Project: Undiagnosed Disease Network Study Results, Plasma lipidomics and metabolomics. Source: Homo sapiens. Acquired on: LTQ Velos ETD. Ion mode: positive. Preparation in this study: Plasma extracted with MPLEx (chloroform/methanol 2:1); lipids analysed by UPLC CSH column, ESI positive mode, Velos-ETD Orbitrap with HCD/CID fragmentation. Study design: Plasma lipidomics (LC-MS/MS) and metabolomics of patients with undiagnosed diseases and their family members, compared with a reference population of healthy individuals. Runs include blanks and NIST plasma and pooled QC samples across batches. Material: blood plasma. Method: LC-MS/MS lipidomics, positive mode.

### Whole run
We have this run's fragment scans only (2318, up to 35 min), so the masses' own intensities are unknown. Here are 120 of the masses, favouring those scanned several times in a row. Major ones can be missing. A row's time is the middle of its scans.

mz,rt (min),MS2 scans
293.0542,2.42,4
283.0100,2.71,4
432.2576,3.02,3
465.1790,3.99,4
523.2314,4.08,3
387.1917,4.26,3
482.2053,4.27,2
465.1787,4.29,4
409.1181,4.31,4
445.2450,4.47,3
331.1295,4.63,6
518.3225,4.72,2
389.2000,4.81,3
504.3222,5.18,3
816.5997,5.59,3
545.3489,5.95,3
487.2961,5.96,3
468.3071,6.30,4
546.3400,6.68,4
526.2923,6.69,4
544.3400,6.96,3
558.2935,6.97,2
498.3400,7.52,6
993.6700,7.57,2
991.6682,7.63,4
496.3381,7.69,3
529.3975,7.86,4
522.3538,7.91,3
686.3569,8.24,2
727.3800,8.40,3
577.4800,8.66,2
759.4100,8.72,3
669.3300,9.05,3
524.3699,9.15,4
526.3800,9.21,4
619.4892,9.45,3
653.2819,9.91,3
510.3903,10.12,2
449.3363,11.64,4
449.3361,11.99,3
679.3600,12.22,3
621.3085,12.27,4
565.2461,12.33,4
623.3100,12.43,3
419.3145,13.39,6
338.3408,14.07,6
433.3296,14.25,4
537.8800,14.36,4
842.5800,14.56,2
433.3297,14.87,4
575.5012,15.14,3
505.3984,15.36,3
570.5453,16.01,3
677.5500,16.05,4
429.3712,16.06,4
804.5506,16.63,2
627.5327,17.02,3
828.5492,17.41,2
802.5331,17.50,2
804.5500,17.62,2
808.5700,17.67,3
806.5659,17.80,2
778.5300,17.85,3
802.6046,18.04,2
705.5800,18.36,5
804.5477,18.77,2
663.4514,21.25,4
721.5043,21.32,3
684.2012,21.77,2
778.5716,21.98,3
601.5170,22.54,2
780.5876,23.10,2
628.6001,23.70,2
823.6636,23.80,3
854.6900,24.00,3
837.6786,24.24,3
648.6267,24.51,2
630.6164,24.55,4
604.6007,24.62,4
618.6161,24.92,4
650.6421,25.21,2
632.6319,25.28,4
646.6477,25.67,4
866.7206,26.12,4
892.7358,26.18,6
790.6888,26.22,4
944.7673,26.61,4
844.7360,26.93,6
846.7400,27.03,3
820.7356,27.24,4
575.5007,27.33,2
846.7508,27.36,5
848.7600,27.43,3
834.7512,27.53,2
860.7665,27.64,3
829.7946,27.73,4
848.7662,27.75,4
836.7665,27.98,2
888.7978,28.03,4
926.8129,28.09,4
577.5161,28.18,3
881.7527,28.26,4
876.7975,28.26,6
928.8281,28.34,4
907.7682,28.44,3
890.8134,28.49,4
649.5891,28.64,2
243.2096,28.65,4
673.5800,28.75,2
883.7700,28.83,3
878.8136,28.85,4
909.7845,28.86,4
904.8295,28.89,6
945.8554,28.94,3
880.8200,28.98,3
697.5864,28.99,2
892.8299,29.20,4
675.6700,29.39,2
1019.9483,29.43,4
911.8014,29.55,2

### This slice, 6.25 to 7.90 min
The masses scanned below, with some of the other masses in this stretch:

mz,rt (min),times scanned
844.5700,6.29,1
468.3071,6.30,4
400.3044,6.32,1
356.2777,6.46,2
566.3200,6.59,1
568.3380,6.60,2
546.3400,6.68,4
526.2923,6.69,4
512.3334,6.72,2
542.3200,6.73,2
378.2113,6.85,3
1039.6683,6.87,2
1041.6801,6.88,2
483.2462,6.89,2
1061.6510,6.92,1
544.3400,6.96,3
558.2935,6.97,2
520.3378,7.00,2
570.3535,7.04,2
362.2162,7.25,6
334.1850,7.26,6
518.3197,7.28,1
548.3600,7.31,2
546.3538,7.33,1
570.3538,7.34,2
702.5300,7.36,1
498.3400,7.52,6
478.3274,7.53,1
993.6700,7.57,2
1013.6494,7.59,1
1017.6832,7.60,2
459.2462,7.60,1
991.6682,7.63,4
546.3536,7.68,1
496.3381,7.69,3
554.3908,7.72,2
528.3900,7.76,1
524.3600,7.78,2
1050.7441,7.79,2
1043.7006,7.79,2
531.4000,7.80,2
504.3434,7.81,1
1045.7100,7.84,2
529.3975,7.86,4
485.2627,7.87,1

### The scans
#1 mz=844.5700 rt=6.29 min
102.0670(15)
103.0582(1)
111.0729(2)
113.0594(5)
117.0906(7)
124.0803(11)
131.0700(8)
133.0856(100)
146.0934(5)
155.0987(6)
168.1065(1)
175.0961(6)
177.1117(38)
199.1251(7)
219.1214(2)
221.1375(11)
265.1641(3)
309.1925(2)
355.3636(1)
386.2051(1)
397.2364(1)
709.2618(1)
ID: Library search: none. No formula scored well. By mass alone: 133.0856 C6H13O3+, 131.0700 C6H11O3+, 117.0906 C6H13O2+, 113.0594 C6H9O2+.

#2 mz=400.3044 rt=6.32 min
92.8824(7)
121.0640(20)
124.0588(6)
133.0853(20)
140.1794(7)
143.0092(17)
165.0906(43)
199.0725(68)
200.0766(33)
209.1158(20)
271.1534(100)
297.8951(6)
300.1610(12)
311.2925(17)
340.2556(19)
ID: Likely Triton X-45(n=4), CC(C)(C)CC(C)(C)c1ccc(OCCOCCOCCOCCO)cc1 (C22H38O5, [M+NH4]+). (p = 0.71). Likely class: Benzene and substituted derivatives.
Fragment ions: 121.0640 C8H9O+ | 165.0906 C10H13O2+ | 209.1158 C12H17O3+ | 271.1534 C14H23O5+ (C8H19N lost) | 311.2925 C20H39O2+ (C2H3NO3 lost)
Chance of each structure for C22H38O5 [M+NH4]+: Triton X-45(n=4), CC(C)(C)CC(C)(C)c1ccc(OCCOCCOCCOCCO)cc1 0.71 | none of these 0.29

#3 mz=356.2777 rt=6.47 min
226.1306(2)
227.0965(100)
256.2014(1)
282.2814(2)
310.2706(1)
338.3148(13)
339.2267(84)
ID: The ion is C20H38NO4+. A better scan would help confirm this. Some main peaks are unassigned, so the spectrum may be mixed.

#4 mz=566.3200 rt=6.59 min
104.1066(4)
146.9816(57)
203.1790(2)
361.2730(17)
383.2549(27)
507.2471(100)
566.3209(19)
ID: Probably LPC 20:4, C28H50NO7P, as [M+Na]+. (p = 0.85).
Fragment ions: 146.9816 C2H5NaO4P+ | 361.2730 C23H37O3+ | 507.2471 C25H41NaO7P+ (C3H9N lost) | 566.3209 C28H50NNaO7P+ (precursor)

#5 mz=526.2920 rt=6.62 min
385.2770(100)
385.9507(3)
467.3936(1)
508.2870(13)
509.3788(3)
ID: Tentative composition C27H45NO7P+. A better scan would help confirm this.

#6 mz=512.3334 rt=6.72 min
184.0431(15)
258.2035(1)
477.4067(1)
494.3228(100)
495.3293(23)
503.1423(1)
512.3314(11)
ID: Tentative composition C24H51NO8P+. Another ion of the same compound would help confirm this. (p = 0.71).
Fragment ions: 494.3228 C24H49NO7P+ (H2O lost) | 512.3314 C24H51NO8P+ (precursor)

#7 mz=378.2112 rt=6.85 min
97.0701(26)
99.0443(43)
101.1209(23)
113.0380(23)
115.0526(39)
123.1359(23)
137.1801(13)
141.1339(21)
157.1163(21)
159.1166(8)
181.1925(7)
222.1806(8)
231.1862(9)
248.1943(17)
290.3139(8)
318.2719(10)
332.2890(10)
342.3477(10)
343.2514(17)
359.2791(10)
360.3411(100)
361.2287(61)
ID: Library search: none. No formula scored well. By mass alone: 159.1166 C12H15+, 113.0380 C9H5+, 99.0443 C5H7O2+.

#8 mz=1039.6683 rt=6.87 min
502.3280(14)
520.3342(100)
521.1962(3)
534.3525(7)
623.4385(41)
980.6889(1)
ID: Tentative composition C52H101N2O14P2+. A better scan would help confirm this. Some main peaks are unassigned, so the spectrum may be mixed.

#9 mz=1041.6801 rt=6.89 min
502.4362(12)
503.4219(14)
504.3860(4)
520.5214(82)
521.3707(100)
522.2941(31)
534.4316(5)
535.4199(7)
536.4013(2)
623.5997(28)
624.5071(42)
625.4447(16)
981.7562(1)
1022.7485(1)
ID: Tentative composition C52H101N2O14P2+. What was isolated is the M+2 isotope of that ion.

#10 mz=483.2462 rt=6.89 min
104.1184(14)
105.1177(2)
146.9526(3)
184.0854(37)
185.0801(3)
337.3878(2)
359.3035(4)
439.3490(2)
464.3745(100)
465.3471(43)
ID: Tentative composition C23H41NaO7P+. Another ion of the same compound would help confirm this.

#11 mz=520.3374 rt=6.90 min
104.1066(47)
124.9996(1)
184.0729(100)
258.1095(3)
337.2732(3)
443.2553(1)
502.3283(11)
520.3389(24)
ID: LPC 18:2, C26H50NO7P, [M+H]+; lysophosphatidylcholine by its class-specific fragments.
Fragment ions: 104.1066 C5H14NO+ | 184.0729 C5H15NO4P+ | 502.3283 C26H49NO6P+ (H2O lost) | 520.3389 C26H51NO7P+ (precursor)

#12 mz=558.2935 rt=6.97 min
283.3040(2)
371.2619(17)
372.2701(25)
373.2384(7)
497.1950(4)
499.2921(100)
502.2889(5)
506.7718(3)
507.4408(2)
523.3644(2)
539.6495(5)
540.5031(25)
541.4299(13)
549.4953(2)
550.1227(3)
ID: Appears at about the same time as scan 11, and together they fit one molecule, C26H50NO7P, as [M+H]+ there and [M+K]+ here. Probably LPC 18:2, C26H50NO7P, as [M+K]+. Another ion of the same compound would help confirm this. (p = 0.82).
Fragment ions: 499.2921 C25H49KO5P+ (CHNO2 lost)

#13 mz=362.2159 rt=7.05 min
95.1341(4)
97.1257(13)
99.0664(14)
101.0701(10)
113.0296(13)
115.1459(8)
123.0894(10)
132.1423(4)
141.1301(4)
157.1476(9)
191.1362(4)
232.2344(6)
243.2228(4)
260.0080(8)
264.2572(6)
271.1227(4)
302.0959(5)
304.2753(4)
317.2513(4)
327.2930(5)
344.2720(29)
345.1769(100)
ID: The ion is C17H32NO7+. A better scan would help confirm this.

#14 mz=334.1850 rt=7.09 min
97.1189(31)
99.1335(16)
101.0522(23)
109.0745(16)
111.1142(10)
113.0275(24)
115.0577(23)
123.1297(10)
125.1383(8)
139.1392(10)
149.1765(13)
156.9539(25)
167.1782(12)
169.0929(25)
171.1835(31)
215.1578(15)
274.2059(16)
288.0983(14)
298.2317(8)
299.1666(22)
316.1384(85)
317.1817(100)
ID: The ion is C15H28NO7+. A better scan would help confirm this.

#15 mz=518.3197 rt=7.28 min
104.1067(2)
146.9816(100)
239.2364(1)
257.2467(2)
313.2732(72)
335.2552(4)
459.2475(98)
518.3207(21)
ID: Tentatively the lipid LPC 16:0 (C24H50NO7P, [M+Na]+). (p = 0.64).
Fragment ions: 146.9816 C2H5NaO4P+ | 313.2732 C19H37O3+ | 459.2475 C21H41NaO7P+ (C3H9N lost) | 518.3207 C24H50NNaO7P+ (precursor)

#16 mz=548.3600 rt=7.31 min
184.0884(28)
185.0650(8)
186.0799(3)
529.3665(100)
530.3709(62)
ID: The ion is C28H53NO7P+. What was isolated is the M+2 isotope of that ion.

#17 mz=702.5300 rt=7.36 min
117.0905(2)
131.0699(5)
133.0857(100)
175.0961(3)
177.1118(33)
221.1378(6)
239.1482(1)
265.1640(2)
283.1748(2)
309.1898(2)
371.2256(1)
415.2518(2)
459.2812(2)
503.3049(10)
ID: Likely formula C35H72O12 ([M+NH4]+, ion C35H76NO12+). (p = 0.96).
Fragment ions: 131.0699 C6H11O3+ | 133.0857 C6H13O3+ | 177.1118 C8H17O4+ | 221.1378 C10H21O5+ | 503.3049 C22H47O12+ (C13H29N lost)
Chance of each structure for C35H72O12 [M+NH4]+: CCCCCCCCCCCCCOCCOCCOCCOCCOCCOCCOCCOCCOCCOCCOCCO 0.26 | CC(C)CCCCCCCCCCOCCOCCOCCOCCOCCOCCOCCOCCOCCOCCOCCO 0.11 | none of these 0.63

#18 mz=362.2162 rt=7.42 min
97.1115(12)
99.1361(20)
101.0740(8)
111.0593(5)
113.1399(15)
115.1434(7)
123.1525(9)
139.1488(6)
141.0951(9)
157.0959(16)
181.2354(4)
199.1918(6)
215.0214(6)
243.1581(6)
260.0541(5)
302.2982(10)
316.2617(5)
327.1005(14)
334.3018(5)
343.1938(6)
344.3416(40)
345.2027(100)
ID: The ion is C17H32NO7+. A better scan would help confirm this.

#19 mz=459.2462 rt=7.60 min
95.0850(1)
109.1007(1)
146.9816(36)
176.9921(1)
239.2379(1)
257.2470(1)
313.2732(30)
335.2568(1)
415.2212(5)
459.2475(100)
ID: Tentatively C=COP(=O)(O)OCC(O)COC(=O)CCCCCCCCCCCCCCC or a related isomer (C21H41O7P, [M+Na]+). (p = 0.51).
Fragment ions: 146.9816 C2H5NaO4P+ | 313.2732 C19H37O3+ (C2H4NaO4P lost) | 415.2212 C19H37NaO6P+ (C2H4O lost) | 459.2475 C21H41NaO7P+ (precursor)
Chance of each structure for C21H41O7P [M+Na]+: C=COP(=O)(O)OCC(O)COC(=O)CCCCCCCCCCCCCCC 0.25 | CCCCCCCCCCCCCCCC(=O)OCC(O)COP1(=O)OCCO1 (in silico) 0.10 | none of these 0.65

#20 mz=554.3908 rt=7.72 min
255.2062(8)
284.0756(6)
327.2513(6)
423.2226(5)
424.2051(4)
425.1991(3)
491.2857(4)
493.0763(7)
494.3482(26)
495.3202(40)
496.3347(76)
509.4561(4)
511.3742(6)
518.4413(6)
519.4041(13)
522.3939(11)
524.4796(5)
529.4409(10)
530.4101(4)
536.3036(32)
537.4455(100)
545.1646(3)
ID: Tentative composition C26H57N3O7P+. A better scan would help confirm this.

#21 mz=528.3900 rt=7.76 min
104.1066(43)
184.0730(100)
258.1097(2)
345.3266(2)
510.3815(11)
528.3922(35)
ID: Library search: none. No formula scored well. Mass differences fit H2O to 510.3815. By mass alone: 104.1066 C5H14NO+.

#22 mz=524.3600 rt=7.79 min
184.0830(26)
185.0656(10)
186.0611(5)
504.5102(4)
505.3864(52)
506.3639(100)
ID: Tentative composition C26H53NO7P+. What was isolated is the M+2 isotope of that ion.

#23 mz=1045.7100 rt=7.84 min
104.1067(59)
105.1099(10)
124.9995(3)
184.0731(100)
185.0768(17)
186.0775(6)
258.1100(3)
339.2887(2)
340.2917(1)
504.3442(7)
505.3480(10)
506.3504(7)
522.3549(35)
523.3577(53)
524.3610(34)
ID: Tentative composition C52H105N2O14P2+. What was isolated is the M+2 isotope of that ion. (p = 0.85)

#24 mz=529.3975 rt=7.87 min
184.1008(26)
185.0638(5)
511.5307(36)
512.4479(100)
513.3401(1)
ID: Tentative composition C32H53N2O4+. A better scan would help confirm this. Some main peaks are unassigned, so the spectrum may be mixed.

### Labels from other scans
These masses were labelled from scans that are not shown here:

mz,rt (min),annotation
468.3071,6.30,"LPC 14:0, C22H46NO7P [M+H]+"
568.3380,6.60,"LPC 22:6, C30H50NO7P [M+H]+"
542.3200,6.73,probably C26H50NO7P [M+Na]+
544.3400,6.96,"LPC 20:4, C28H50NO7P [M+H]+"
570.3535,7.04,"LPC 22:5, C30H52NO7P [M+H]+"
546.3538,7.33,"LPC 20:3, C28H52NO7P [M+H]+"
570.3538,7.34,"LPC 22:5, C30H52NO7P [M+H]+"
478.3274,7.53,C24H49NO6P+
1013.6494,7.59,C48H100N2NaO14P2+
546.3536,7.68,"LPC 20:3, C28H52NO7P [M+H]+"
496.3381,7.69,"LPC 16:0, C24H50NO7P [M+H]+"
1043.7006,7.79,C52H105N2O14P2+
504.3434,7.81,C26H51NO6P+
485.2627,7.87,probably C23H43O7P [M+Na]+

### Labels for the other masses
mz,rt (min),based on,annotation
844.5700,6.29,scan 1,unknown
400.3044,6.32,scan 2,"likely Triton X-45(n=4), C22H38O5 [M+NH4]+, usually a lab contaminant"
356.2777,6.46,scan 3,probably C20H38NO4+ (the spectrum may be mixed)
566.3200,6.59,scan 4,"likely LPC 20:4, C28H50NO7P [M+Na]+"
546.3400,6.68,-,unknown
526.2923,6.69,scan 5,tentatively C27H45NO7P+
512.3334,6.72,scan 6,tentatively C24H51NO8P+
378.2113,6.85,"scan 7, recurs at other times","unknown (perhaps background, or a peak's tail)"
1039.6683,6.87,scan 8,tentatively C52H101N2O14P2+ (the spectrum may be mixed)
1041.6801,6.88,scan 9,perhaps an isotope peak of C52H101N2O14P2+
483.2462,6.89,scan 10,tentatively C23H41NaO7P+
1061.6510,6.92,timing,probably [2M+Na]+ of the molecule that gives 520.3378 (LPC 18:2)
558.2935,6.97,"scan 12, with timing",probably [M+K]+ of the molecule that gives 520.3378 (LPC 18:2)
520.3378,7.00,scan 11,"LPC 18:2, C26H50NO7P [M+H]+"
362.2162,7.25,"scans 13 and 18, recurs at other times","probably C17H32NO7+ (perhaps background, or a peak's tail)"
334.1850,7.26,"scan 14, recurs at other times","probably C15H28NO7+ (perhaps background, or a peak's tail)"
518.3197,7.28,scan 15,"tentatively LPC 16:0, C24H50NO7P [M+Na]+"
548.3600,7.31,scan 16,perhaps an isotope peak of C28H53NO7P+
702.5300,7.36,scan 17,probably C35H72O12 [M+NH4]+
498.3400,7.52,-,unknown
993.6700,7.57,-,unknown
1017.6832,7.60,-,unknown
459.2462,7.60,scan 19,"tentatively C=COP(=O)(O)OCC(O)COC(=O)CCCCCCCCCCCCCCC or an isomer, C21H41O7P [M+Na]+"
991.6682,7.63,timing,probably [2M+H]+ of the molecule that gives 496.3381 (LPC 16:0)
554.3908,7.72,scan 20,tentatively C26H57N3O7P+
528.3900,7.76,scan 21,unknown
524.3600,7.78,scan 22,perhaps an isotope peak of C26H53NO7P+
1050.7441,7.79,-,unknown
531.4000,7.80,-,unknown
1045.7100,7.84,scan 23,perhaps an isotope peak of C52H105N2O14P2+
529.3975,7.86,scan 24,tentatively C32H53N2O4+ (the spectrum may be mixed)

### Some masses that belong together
- At 7.00 min, 3 masses probably come from one molecule, LPC 18:2 (C26H50NO7P): 520.3378 [M+H]+, 558.2935 [M+K]+ and 1061.6510 [2M+Na]+.
- At 7.69 min, 2 masses probably come from one molecule, LPC 16:0 (C24H50NO7P): 496.3381 [M+H]+ and 991.6682 [2M+H]+.